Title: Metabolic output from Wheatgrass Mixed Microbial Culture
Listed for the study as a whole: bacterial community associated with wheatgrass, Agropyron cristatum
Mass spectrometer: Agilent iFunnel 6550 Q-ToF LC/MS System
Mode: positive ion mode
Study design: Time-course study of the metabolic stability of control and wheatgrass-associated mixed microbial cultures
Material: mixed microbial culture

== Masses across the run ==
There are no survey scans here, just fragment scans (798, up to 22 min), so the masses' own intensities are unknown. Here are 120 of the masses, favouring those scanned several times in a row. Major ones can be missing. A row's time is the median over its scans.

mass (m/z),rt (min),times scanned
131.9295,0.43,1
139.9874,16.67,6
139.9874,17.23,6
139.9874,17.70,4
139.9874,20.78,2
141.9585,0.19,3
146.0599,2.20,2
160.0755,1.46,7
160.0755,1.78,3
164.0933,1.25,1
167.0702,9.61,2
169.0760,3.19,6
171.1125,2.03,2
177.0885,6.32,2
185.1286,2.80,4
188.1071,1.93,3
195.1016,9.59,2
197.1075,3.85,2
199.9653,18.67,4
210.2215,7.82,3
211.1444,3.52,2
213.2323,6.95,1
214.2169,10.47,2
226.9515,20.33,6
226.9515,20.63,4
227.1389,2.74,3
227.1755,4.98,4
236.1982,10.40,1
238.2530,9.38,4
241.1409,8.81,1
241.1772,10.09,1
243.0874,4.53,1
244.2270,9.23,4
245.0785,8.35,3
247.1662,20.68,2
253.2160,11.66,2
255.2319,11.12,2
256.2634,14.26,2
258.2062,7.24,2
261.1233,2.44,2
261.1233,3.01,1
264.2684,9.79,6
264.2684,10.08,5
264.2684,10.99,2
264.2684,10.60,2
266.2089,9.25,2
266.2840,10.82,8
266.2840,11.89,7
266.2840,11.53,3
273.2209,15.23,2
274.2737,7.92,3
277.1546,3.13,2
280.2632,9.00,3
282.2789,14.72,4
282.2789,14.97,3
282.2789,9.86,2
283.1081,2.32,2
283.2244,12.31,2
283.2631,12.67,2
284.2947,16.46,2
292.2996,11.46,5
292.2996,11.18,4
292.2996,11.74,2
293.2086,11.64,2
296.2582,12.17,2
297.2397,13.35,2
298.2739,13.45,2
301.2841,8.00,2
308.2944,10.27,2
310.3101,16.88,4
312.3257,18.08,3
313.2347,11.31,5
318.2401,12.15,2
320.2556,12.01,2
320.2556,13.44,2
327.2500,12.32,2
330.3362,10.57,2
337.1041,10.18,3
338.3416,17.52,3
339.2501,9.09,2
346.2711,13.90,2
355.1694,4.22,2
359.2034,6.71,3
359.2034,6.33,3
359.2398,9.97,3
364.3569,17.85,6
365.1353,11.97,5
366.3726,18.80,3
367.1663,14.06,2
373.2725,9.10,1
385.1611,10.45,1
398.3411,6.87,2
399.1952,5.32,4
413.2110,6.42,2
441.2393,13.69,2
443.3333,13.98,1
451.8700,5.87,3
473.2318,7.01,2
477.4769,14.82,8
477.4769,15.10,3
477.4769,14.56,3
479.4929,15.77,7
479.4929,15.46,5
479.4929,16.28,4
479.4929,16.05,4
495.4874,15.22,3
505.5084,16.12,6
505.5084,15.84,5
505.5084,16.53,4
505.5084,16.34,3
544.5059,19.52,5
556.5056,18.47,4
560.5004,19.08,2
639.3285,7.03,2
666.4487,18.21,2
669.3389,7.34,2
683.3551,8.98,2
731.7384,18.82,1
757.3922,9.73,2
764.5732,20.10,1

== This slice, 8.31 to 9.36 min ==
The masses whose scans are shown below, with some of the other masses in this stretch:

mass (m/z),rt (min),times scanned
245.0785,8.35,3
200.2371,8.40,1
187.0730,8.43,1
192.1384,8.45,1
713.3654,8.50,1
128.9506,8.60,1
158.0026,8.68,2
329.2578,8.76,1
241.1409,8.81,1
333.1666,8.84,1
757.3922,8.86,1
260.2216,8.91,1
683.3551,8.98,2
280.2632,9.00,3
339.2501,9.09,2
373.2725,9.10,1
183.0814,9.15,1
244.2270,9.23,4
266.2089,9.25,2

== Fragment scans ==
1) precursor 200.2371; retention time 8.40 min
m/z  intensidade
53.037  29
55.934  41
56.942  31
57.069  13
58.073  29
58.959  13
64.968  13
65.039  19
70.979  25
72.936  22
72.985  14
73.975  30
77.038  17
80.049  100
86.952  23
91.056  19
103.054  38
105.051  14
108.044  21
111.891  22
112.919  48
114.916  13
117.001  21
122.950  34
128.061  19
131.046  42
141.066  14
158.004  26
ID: Ion formula probably C13H30N+. Some main peaks are unassigned, so the spectrum may be mixed.

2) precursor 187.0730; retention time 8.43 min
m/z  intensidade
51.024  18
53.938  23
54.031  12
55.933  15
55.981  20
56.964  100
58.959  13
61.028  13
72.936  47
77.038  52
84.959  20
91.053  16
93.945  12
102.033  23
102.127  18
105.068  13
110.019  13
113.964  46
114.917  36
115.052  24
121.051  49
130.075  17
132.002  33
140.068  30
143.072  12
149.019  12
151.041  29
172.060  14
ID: Ion formula probably C10H12NaO2+. A better scan would help confirm this. Some main peaks are unassigned, so the spectrum may be mixed.

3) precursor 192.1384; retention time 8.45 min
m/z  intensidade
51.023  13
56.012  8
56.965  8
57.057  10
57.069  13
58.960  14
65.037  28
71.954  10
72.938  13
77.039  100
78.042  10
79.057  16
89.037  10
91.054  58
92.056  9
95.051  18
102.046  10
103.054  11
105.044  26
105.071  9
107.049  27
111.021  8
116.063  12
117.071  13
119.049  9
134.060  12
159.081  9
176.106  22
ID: Ion C12H18NO+, likely [M+H]+ of C12H17NO; structure open. A better scan would help confirm this.
Fragment ions:
  51.023 = C4H3+ (C8H15NO lost)
  56.012 = C2H2NO+ (C10H16 lost)
  77.039 = C6H5+ (C6H13NO lost)
  91.054 = C7H7+ (C5H11NO lost)
  103.054 = C8H7+ (C4H11NO lost)
  107.049 = C7H7O+ (C5H11N lost)
  117.071 = C9H9+ (C3H9NO lost)
  119.049 = C8H7O+ (C4H11N lost)
  134.060 = C8H8NO+ (C4H10 lost)
  176.106 = C11H14NO+ (CH4 lost)

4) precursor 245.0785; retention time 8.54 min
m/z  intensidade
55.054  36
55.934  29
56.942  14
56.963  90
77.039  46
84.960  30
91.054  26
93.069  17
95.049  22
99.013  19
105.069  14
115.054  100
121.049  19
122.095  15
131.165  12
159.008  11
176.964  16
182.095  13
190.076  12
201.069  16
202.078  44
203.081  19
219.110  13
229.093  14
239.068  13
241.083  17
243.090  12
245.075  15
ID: Ion formula probably C12H14NaO4+. Some main peaks are unassigned, so the spectrum may be mixed.

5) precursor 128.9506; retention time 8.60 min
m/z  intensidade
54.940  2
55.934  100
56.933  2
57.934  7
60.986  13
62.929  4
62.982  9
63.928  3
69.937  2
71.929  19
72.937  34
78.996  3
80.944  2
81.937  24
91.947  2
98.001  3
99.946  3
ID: Reads as inorganic or metal-containing ion.

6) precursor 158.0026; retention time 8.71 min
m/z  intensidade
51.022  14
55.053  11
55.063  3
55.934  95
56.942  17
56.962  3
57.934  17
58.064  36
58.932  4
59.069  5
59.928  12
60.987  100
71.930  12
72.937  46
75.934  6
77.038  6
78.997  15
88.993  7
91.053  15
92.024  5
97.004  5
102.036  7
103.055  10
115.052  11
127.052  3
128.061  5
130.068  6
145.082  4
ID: Reads as inorganic or metal-containing ion.

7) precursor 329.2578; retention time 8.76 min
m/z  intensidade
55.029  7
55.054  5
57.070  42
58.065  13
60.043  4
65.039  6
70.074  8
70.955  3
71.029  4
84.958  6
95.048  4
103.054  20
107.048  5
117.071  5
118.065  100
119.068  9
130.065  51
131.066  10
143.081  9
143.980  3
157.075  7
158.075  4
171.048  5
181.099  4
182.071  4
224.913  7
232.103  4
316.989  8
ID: Ion formula probably C21H33N2O+.
Fragment ions:
  55.029 = C2H3N2+
  55.054 = C4H7+
  57.070 = C4H9+
  58.065 = C3H8N+
  65.039 = C5H5+
  103.054 = C8H7+
  107.048 = C7H7O+
  118.065 = C8H8N+
  130.065 = C9H8N+ (C12H25NO lost)
  157.075 = C10H9N2+ (C11H24O lost)

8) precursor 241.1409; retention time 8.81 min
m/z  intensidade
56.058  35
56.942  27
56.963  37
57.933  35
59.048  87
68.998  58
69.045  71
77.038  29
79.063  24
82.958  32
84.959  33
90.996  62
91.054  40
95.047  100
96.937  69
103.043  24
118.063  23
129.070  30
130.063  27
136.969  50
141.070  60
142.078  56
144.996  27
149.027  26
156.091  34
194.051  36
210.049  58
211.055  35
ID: Fragments with one fitting formula: 77.038 C6H5+, 69.045 C3H5N2+.

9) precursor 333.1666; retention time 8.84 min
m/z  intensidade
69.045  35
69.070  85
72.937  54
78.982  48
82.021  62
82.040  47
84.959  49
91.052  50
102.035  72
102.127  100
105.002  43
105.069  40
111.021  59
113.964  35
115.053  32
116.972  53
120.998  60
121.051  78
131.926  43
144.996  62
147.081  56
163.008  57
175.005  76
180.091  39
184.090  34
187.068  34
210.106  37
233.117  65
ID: Ion formula probably C15H21N6O3+. A better scan would help confirm this. Some main peaks are unassigned, so the spectrum may be mixed.

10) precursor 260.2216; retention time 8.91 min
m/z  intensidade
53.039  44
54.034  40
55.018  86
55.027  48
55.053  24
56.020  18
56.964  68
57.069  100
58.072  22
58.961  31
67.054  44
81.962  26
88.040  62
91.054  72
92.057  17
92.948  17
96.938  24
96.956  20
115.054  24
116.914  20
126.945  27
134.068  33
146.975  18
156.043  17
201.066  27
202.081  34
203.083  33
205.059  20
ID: Fragments with one fitting formula: 55.018 C3H3O+, 54.034 C3H4N+.

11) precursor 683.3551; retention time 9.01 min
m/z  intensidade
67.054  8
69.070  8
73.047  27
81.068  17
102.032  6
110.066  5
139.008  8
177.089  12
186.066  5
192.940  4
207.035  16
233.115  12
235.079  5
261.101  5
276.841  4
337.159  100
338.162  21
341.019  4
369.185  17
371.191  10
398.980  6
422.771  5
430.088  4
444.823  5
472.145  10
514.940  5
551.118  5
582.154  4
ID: Fragments with one fitting formula: 69.070 C5H9+, 67.054 C5H7+.

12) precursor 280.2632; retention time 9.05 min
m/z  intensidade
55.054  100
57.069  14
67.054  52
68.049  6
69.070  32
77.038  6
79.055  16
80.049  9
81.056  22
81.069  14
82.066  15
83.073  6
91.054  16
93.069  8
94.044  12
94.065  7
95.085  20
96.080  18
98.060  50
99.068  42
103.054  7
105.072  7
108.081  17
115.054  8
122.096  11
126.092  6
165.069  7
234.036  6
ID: Ion C18H34NO+, likely [M+H]+ of C18H33NO; structure open.
Fragment ions:
  55.054 = C4H7+
  57.069 = C4H9+
  67.054 = C5H7+
  68.049 = C4H6N+
  69.070 = C5H9+
  77.038 = C6H5+
  79.055 = C6H7+
  80.049 = C5H6N+
  81.069 = C6H9+ (C12H25NO lost)
  82.066 = C5H8N+ (C13H26O lost)
  91.054 = C7H7+
  93.069 = C7H9+ (C11H25NO lost)
  94.065 = C6H8N+ (C12H26O lost)
  95.085 = C7H11+ (C11H23NO lost)
  96.080 = C6H10N+ (C12H24O lost)
  98.060 = C5H8NO+ (C13H26 lost)
  103.054 = C8H7+
  108.081 = C7H10N+ (C11H24O lost)
  122.096 = C8H12N+ (C10H22O lost)
  126.092 = C7H12NO+ (C11H22 lost)

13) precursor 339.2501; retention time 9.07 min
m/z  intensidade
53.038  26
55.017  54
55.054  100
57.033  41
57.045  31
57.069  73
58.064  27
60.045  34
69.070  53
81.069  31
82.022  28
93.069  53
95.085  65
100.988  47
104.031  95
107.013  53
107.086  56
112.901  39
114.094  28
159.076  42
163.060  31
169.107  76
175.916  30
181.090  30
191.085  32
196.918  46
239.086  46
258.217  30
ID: Fragments with one fitting formula: 107.086 C8H11+, 95.085 C7H11+, 81.069 C6H9+, 69.070 C5H9+, 57.069 C4H9+, 57.045 C2H5N2+, 57.033 C3H5O+, 55.054 C4H7+, 55.017 C3H3O+, 53.038 C4H5+.

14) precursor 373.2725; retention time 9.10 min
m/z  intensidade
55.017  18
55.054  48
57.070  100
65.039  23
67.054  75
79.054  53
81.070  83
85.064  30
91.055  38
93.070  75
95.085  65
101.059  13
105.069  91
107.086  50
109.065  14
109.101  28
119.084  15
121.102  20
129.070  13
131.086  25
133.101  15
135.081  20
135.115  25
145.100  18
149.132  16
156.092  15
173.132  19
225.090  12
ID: Ion formula probably C24H37O3+.
Fragment ions:
  55.017 = C3H3O+
  55.054 = C4H7+
  57.070 = C4H9+
  65.039 = C5H5+
  67.054 = C5H7+
  79.054 = C6H7+
  81.070 = C6H9+
  85.064 = C5H9O+
  93.070 = C7H9+
  95.085 = C7H11+
  101.059 = C5H9O2+
  105.069 = C8H9+
  107.086 = C8H11+
  109.065 = C7H9O+
  109.101 = C8H13+
  121.102 = C9H13+
  129.070 = C10H9+
  131.086 = C10H11+
  133.101 = C10H13+
  135.081 = C9H11O+
  145.100 = C11H13+
  149.132 = C11H17+
  173.132 = C13H17+

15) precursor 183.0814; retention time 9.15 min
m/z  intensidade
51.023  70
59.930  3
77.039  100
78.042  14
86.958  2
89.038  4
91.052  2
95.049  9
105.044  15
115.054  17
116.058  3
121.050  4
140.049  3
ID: Ion C13H11O+, likely [M+H]+ of C13H10O; structure open.
Fragment ions:
  51.023 = C4H3+ (C9H8O lost)
  77.039 = C6H5+ (C7H6O lost)
  89.038 = C7H5+ (C6H6O lost)
  95.049 = C6H7O+ (C7H4 lost)
  115.054 = C9H7+ (C4H4O lost)
Ranked candidates for C13H10O [M+H]+:
  Benzophenone, O=C(c1ccccc1)c1ccccc1: 22%
  not listed: 78%

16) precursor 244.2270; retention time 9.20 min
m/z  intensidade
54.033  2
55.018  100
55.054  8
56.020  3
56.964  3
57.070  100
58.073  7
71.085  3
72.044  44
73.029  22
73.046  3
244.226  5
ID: Ion C14H30NO2+, likely [M+H]+ of C14H29NO2; structure open.
Fragment ions:
  55.018 = C3H3O+
  55.054 = C4H7+ (C10H23NO2 lost)
  57.070 = C4H9+ (C10H21NO2 lost)
  72.044 = C3H6NO+ (C11H24O lost)
  73.029 = C3H5O2+ (C11H25N lost)
  244.226 = C14H30NO2+ (precursor)

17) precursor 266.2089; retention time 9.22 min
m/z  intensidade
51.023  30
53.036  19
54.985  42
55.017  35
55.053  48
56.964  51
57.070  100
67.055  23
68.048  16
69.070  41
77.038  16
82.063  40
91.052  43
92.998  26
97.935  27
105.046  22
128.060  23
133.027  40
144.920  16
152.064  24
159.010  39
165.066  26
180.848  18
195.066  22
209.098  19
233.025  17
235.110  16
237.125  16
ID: Appears at about the same time as scan 16, and the two masses fit one molecule, C14H29NO2, as [M+H]+ there and [M+Na]+ here. That would make the ion C14H29NNaO2+.

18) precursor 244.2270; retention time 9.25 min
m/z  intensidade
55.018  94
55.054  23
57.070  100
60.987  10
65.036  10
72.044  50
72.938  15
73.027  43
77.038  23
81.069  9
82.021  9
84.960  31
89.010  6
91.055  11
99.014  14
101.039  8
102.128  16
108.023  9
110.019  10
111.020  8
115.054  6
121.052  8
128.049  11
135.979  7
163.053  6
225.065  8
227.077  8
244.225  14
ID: The ion is C14H30NO2+.
Fragment ions:
  55.018 = C3H3O+
  55.054 = C4H7+ (C10H23NO2 lost)
  57.070 = C4H9+ (C10H21NO2 lost)
  72.044 = C3H6NO+ (C11H24O lost)
  77.038 = C6H5+
  81.069 = C6H9+
  102.128 = C6H16N+ (C8H14O2 lost)
  244.225 = C14H30NO2+ (precursor)

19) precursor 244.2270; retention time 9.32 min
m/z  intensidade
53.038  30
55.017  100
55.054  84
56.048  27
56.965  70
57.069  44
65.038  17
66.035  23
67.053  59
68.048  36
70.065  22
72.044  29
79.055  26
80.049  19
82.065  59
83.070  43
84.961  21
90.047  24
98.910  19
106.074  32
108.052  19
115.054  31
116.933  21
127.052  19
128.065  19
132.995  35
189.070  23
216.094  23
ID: The ion is C14H30NO2+.

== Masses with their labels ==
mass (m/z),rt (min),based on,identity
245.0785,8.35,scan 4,tentatively C12H14NaO4+ (the spectrum may be mixed)
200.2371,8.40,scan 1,tentatively C13H30N+ (the spectrum may be mixed)
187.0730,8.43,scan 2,tentatively C10H12NaO2+ (the spectrum may be mixed)
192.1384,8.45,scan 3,probably C12H17NO [M+H]+
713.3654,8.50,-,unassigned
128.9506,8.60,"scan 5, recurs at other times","probably an inorganic or metal-containing ion (perhaps background, or a peak's tail)"
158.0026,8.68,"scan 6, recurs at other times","probably an inorganic or metal-containing ion (perhaps background, or a peak's tail)"
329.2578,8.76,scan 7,tentatively C21H33N2O+
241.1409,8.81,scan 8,unassigned
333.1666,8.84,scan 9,tentatively C15H21N6O3+ (the spectrum may be mixed)
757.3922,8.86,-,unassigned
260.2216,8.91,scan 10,unassigned
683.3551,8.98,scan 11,unassigned
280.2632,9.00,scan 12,probably C18H33NO [M+H]+
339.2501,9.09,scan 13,unassigned
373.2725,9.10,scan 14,tentatively C24H37O3+
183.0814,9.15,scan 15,probably C13H10O [M+H]+
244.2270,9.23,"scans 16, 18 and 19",probably C14H29NO2 [M+H]+
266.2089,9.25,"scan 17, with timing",probably [M+Na]+ of the molecule that gives 244.2270 (C14H29NO2)

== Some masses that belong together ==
- At 9.23 min, 2 masses probably come from one molecule, C14H29NO2: 244.2270 [M+H]+ and 266.2089 [M+Na]+.